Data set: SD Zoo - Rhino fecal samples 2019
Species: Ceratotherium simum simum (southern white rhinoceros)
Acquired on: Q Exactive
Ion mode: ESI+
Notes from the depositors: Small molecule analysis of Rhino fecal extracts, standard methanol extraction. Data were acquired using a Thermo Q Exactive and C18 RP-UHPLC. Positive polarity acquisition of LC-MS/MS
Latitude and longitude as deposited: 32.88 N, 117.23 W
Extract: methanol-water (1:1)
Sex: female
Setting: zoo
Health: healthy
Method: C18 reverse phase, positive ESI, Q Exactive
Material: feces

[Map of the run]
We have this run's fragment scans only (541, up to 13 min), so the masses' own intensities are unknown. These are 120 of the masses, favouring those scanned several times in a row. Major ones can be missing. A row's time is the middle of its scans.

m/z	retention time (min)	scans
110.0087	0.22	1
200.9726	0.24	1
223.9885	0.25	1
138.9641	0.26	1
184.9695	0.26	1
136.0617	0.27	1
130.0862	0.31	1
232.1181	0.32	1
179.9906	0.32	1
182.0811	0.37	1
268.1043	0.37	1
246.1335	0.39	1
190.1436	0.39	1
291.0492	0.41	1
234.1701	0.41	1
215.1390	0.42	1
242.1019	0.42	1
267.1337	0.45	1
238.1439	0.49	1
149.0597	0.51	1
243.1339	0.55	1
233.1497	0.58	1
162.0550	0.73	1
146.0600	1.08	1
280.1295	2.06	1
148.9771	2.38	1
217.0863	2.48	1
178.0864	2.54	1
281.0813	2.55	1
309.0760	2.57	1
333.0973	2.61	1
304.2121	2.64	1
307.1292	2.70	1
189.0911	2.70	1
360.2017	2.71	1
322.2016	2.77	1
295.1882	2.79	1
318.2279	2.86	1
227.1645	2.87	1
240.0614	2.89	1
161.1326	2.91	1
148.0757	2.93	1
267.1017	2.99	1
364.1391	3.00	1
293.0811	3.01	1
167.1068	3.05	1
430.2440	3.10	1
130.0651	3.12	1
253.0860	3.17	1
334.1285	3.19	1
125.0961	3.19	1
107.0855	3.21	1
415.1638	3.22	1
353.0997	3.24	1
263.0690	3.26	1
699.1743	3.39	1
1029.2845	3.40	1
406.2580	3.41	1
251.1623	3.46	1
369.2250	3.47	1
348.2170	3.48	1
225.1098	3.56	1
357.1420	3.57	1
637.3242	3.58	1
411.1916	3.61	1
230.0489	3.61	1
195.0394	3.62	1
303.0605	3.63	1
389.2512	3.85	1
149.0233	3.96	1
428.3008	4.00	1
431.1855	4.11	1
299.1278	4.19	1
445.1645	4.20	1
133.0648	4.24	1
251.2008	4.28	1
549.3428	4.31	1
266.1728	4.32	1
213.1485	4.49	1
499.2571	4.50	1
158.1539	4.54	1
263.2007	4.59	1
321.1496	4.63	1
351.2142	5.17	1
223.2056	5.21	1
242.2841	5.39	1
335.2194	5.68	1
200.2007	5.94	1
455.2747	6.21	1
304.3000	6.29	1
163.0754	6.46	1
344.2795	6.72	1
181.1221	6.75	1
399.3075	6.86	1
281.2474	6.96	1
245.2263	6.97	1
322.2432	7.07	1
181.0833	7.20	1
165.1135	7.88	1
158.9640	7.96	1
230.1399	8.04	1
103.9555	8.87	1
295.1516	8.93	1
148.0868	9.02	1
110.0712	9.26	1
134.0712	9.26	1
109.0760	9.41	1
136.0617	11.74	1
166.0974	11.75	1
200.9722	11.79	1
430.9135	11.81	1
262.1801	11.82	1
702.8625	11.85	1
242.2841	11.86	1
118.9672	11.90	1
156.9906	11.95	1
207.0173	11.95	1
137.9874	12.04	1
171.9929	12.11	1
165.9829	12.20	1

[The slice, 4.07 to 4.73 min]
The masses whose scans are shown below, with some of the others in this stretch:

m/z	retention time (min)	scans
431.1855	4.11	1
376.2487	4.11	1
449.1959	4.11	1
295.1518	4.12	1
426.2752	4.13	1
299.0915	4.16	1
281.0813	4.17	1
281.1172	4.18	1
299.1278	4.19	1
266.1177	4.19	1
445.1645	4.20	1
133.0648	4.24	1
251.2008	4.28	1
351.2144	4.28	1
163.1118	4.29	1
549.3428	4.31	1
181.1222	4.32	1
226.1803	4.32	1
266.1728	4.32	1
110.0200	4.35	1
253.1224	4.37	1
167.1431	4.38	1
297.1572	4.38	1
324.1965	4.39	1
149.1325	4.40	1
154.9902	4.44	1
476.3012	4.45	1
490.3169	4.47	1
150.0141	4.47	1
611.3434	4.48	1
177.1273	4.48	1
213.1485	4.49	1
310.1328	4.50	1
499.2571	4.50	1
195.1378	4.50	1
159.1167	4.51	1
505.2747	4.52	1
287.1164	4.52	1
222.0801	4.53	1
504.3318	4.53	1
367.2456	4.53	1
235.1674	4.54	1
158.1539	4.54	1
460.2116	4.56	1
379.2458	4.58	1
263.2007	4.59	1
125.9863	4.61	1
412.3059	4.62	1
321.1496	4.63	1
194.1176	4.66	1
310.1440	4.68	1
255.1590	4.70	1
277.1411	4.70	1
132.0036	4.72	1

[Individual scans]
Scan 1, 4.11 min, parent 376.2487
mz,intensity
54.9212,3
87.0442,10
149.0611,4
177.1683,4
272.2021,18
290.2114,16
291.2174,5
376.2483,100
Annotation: Ion formula probably C22H34NO4+.

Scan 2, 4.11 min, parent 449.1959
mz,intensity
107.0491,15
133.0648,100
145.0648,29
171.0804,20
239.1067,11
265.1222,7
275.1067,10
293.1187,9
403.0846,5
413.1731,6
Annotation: Likely formula C27H28O6 ([M+H]+, ion C27H29O6+). Estimated probability 0.89.
Peaks:
  275.1067: C19H15O2+
  265.1222: C18H17O2+
  239.1067: C16H15O2+
  171.0804: C12H11O+
  145.0648: C10H9O+
  133.0648: C9H9O+
  107.0491: C7H7O+

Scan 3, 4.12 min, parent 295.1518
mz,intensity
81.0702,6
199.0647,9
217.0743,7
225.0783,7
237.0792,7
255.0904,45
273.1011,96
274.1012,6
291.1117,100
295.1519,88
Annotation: Ion formula probably C14H24NaO5+. This scan alone may not settle the call. Much of the strong signal is not assigned to this ion.

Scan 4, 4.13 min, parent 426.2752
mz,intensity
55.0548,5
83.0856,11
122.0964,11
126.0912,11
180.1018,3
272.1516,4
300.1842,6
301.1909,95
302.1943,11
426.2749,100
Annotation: Ion formula probably C25H36N3O3+. Estimated probability 0.69.
Peaks:
  426.2749: C25H36N3O3+ (precursor)
  301.1909: C18H25N2O2+
  126.0912: C7H12NO+
  122.0964: C8H12N+
  83.0856: C6H11+
  55.0548: C4H7+

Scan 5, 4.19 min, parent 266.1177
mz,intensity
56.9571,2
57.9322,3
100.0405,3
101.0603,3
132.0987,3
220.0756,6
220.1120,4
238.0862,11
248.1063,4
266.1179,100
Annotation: Likely formula C17H15NO2 ([M+H]+, ion C17H16NO2+). Estimated probability 0.73.
Peaks:
  266.1179: C17H16NO2+ (precursor)
  248.1063: C17H14NO+
  238.0862: C15H12NO2+
  220.1120: C16H14N+
  220.0756: C15H10NO+
  101.0603: C5H9O2+

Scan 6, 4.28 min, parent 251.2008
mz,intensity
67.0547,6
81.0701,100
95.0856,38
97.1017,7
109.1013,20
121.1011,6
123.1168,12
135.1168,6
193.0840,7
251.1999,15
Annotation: Likely formula C16H26O2 ([M+H]+, ion C16H27O2+). Estimated probability 0.73.
Peaks:
  251.1999: C16H27O2+ (precursor)
  135.1168: C10H15+
  123.1168: C9H15+
  121.1011: C9H13+
  109.1013: C8H13+
  97.1017: C7H13+
  95.0856: C7H11+
  81.0701: C6H9+
  67.0547: C5H7+

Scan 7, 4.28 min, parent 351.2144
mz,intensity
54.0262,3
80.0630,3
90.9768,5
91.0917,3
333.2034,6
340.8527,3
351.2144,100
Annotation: Ion formula probably C18H32NaO5+. This scan alone may not settle the call.

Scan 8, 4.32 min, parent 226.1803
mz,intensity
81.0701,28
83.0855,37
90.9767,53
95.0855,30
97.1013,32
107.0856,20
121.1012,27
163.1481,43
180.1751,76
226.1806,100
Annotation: Ion formula probably C13H24NO2+. Estimated probability 0.88.
Peaks:
  226.1806: C13H24NO2+ (precursor)
  180.1751: C12H22N+
  163.1481: C12H19+
  121.1012: C9H13+
  107.0856: C8H11+
  97.1013: C7H13+
  95.0855: C7H11+
  83.0855: C6H11+
  81.0701: C6H9+

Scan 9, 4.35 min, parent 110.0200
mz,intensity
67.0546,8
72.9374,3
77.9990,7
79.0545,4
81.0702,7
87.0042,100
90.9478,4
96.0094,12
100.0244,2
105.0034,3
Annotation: No confident formula. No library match.

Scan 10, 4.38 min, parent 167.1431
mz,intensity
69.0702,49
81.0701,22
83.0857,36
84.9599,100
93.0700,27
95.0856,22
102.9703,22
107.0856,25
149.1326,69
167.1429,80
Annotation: The ion is C11H19O+. Estimated probability 1.00.
Peaks:
  167.1429: C11H19O+ (precursor)
  149.1326: C11H17+
  107.0856: C8H11+
  95.0856: C7H11+
  93.0700: C7H9+
  83.0857: C6H11+
  81.0701: C6H9+
  69.0702: C5H9+

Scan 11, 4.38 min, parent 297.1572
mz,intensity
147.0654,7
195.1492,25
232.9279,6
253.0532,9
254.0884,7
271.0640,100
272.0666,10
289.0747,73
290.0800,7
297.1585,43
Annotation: Reads as magnesium adduct ion (MgC9H27N3O4S+). Estimated probability 0.55.

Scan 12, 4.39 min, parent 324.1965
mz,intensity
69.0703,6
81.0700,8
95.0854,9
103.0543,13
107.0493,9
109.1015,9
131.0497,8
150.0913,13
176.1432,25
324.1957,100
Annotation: The ion is C21H26NO2+. This scan alone may not settle the call. Estimated probability 0.91.
Peaks:
  324.1957: C21H26NO2+ (precursor)
  176.1432: C12H18N+
  150.0913: C9H12NO+
  131.0497: C9H7O+
  109.1015: C8H13+
  107.0493: C7H7O+
  103.0543: C8H7+
  95.0854: C7H11+
  81.0700: C6H9+
  69.0703: C5H9+

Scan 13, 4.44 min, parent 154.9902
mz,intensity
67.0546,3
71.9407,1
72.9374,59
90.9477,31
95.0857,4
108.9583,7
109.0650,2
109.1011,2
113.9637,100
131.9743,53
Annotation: Likely inorganic or metal-containing ion. Estimated probability 0.80.

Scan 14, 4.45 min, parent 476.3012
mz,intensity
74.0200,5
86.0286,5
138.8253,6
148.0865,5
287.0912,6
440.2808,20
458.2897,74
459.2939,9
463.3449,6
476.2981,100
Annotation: Losses from the precursor: 2 H2O to 440.2808. Candidate ion formulas, none certain: C27H42NO6+, score 0.86. The first would be C27H41NO6 as [M+H]+. Under C27H42NO6+: fragment formulas: 458.2897 C27H40NO5+, 440.2808 C27H38NO4+. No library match.

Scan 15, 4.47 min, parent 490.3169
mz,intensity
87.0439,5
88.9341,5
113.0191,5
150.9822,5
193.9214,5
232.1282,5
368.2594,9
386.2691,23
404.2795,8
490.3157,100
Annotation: Ion formula probably C28H44NO6+. This scan alone may not settle the call. Estimated probability 0.86.
Peaks:
  490.3157: C28H44NO6+ (precursor)
  404.2795: C24H38NO4+
  386.2691: C24H36NO3+
  368.2594: C24H34NO2+
  87.0439: C4H7O2+

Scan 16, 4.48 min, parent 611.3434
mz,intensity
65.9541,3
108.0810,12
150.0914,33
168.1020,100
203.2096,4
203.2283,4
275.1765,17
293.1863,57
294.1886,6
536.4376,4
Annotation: Likely formula C33H46N4O7 ([M+H]+, ion C33H47N4O7+). Estimated probability 0.79. Likely class: Tetrapyrroles and derivatives. This scan alone may not settle the call.
Peaks:
  293.1863: C16H25N2O3+
  275.1765: C16H23N2O2+
  168.1020: C9H14NO2+
  150.0914: C9H12NO+
  108.0810: C7H10N+

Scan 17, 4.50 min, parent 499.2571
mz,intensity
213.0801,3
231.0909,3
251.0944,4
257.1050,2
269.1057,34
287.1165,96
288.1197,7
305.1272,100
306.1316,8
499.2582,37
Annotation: Ion formula probably C29H36N2NaO4+. This ion alone may not settle the call. Estimated probability 0.64.
Peaks:
  499.2582: C29H36N2NaO4+ (precursor)
  305.1272: C17H18N2NaO2+
  287.1165: C17H16N2NaO+
  269.1057: C17H14N2Na+

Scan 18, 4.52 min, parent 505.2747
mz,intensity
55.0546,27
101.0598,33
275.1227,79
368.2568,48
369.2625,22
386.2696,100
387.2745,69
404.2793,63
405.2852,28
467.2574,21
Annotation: Low-mass fragments fit 101.0598 C5H9O2+, 55.0546 C4H7+. No confident formula. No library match.

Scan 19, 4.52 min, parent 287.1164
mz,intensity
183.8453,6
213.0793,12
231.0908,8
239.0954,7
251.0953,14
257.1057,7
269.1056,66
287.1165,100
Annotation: Likely metal adduct ion. Estimated probability 0.66.

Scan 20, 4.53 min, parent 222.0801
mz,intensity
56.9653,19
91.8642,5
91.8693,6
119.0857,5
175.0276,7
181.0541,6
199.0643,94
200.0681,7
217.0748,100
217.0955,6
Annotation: Reads as calcium adduct ion (CaC10H16NO2+). Estimated probability 0.53.

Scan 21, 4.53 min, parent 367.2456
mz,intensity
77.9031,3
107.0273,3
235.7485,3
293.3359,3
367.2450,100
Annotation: Ion formula probably C19H36NaO5+. This scan alone may not settle the call.

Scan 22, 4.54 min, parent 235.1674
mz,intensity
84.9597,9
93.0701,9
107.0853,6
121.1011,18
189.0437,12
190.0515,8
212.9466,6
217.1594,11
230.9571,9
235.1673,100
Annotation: Low-mass fragments fit 121.1011 C9H13+, 107.0853 C8H11+. No confident formula. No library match.

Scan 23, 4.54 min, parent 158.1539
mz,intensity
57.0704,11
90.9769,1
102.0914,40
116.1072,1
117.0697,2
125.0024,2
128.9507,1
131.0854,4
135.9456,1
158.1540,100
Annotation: Likely formula C9H19NO ([M+H]+, ion C9H20NO+). This scan alone may not settle the call. Estimated probability 0.92.
Peaks:
  158.1540: C9H20NO+ (precursor)
  102.0914: C5H12NO+
  57.0704: C4H9+
Possible structures for C9H19NO [M+H]+ (probability):
  3-methyl-N-(2-methylpropyl)butanamide, CC(C)CNC(=O)CC(C)C: 4%
  N,N-dibutylformamide, CCCCN(C=O)CCCC: 4%
  N-(2-methylpropyl)pentanamide, CCCCC(=O)NCC(C)C: 4%
  not listed: 88%

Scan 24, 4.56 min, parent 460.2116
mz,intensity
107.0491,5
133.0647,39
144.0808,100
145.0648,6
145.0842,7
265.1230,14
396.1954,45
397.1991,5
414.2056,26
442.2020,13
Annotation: Ion formula probably C28H30NO5+. Estimated probability 0.84.
Peaks:
  442.2020: C28H28NO4+
  414.2056: C27H28NO3+
  396.1954: C27H26NO2+
  265.1230: C18H17O2+
  145.0648: C10H9O+
  144.0808: C10H10N+
  133.0647: C9H9O+
  107.0491: C7H7O+

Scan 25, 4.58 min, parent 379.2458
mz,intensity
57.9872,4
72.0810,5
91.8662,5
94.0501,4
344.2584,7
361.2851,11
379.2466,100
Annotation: Ion formula probably C20H36NaO5+. The call may need more than this one scan.

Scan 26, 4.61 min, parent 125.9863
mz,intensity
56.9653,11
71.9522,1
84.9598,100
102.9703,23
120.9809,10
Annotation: Reads as calcium adduct ion (CaC3H4NO2+). Estimated probability 0.65.

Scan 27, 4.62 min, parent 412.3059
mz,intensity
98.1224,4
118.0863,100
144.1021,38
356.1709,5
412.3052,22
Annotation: Ion formula probably C23H42NO5+. Estimated probability 0.75.
Peaks:
  412.3052: C23H42NO5+ (precursor)
  144.1021: C7H14NO2+
  118.0863: C5H12NO2+

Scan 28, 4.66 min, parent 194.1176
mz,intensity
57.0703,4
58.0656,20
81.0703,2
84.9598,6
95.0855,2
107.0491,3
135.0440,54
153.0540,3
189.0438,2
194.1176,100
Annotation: [M]+ of C11H16NO2; best candidate, uncertain: (4-carboxyphenyl)methyl-trimethylazanium, C[N+](C)(C)Cc1ccc(C(=O)O)cc1. Estimated probability 0.56.
Peaks:
  194.1176: C11H16NO2+ (precursor)
  135.0440: C8H7O2+
  107.0491: C7H7O+
  95.0855: C7H11+
  58.0656: C3H8N+
  57.0703: C4H9+
Possible structures for C11H16NO2 [M]+ (probability):
  (4-carboxyphenyl)methyl-trimethylazanium, C[N+](C)(C)Cc1ccc(C(=O)O)cc1: 56%
  (3-carboxyphenyl)methyl-trimethylazanium, C[N+](C)(C)Cc1cccc(C(=O)O)c1: 6%
  not listed: 38%

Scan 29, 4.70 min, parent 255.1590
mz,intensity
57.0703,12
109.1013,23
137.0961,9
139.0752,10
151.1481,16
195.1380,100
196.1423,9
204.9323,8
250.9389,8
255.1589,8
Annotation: Likely formula C14H22O4 ([M+H]+, ion C14H23O4+). Estimated probability 0.89.
Peaks:
  255.1589: C14H23O4+ (precursor)
  195.1380: C12H19O2+
  151.1481: C11H19+
  139.0752: C8H11O2+
  137.0961: C9H13O+
  109.1013: C8H13+
  57.0703: C4H9+

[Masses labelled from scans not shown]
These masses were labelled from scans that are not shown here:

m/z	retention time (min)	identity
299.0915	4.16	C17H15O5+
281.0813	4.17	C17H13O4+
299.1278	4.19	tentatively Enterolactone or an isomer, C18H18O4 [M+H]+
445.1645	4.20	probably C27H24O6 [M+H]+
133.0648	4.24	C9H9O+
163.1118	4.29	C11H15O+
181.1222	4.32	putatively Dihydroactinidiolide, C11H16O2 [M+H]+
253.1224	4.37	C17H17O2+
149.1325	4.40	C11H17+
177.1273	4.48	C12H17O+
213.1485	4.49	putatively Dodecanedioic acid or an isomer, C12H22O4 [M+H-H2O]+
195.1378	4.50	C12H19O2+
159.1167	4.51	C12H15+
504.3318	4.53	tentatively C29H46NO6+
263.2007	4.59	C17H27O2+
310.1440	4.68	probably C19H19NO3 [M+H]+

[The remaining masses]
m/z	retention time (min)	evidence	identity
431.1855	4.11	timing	probably [M+H-H2O]+ of the molecule that gives 449.1959 (C27H28O6)
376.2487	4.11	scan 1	tentatively C22H34NO4+
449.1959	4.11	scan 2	probably C27H28O6 [M+H]+
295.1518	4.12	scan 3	tentatively C14H24NaO5+ (the spectrum may be mixed)
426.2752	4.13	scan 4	tentatively C25H36N3O3+
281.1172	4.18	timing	probably [M+H-H2O]+ of the molecule that gives 299.1278 (tentatively Enterolactone or an isomer)
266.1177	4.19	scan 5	probably C17H15NO2 [M+H]+
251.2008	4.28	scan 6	probably C16H26O2 [M+H]+
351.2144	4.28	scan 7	tentatively C18H32NaO5+
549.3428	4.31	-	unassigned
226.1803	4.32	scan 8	tentatively C13H24NO2+
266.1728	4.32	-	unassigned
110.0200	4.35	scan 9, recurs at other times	unassigned (perhaps background, or a peak's tail)
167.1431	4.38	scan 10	C11H19O+
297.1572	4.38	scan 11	probably a magnesium adduct ion
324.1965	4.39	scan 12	probably C21H26NO2+
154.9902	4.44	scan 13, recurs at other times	probably an inorganic or metal-containing ion (perhaps background, or a peak's tail)
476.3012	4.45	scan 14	unassigned
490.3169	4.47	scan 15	tentatively C28H44NO6+
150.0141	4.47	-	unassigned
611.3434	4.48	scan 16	probably C33H46N4O7 [M+H]+
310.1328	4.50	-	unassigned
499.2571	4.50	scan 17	tentatively C29H36N2NaO4+
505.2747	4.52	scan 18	unassigned
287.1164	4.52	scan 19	probably a metal adduct ion
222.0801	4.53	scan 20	probably a calcium adduct ion
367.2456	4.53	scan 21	tentatively C19H36NaO5+
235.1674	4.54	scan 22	unassigned
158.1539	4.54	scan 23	probably C9H19NO [M+H]+
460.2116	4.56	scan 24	tentatively C28H30NO5+
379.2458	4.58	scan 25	tentatively C20H36NaO5+
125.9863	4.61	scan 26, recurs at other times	probably a calcium adduct ion (perhaps background, or a peak's tail)
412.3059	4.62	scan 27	tentatively C23H42NO5+
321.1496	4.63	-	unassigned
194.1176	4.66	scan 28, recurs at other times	tentatively (4-carboxyphenyl)methyl-trimethylazanium, C11H16NO2 [M]+, usually a lab contaminant (perhaps background, or a peak's tail)
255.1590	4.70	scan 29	probably C14H22O4 [M+H]+
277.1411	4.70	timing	probably [M+Na]+ of the molecule that gives 255.1590 (C14H22O4)
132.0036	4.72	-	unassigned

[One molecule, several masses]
- At 4.11 min, 2 masses probably come from one molecule, C27H28O6: 449.1959 [M+H]+ and 431.1855 [M+H-H2O]+.
- At 4.19 min, 2 masses probably come from one molecule, tentatively Enterolactone or an isomer (C18H18O4): 299.1278 [M+H]+ and 281.1172 [M+H-H2O]+.
- At 4.70 min, 2 masses probably come from one molecule, C14H22O4: 255.1590 [M+H]+ and 277.1411 [M+Na]+.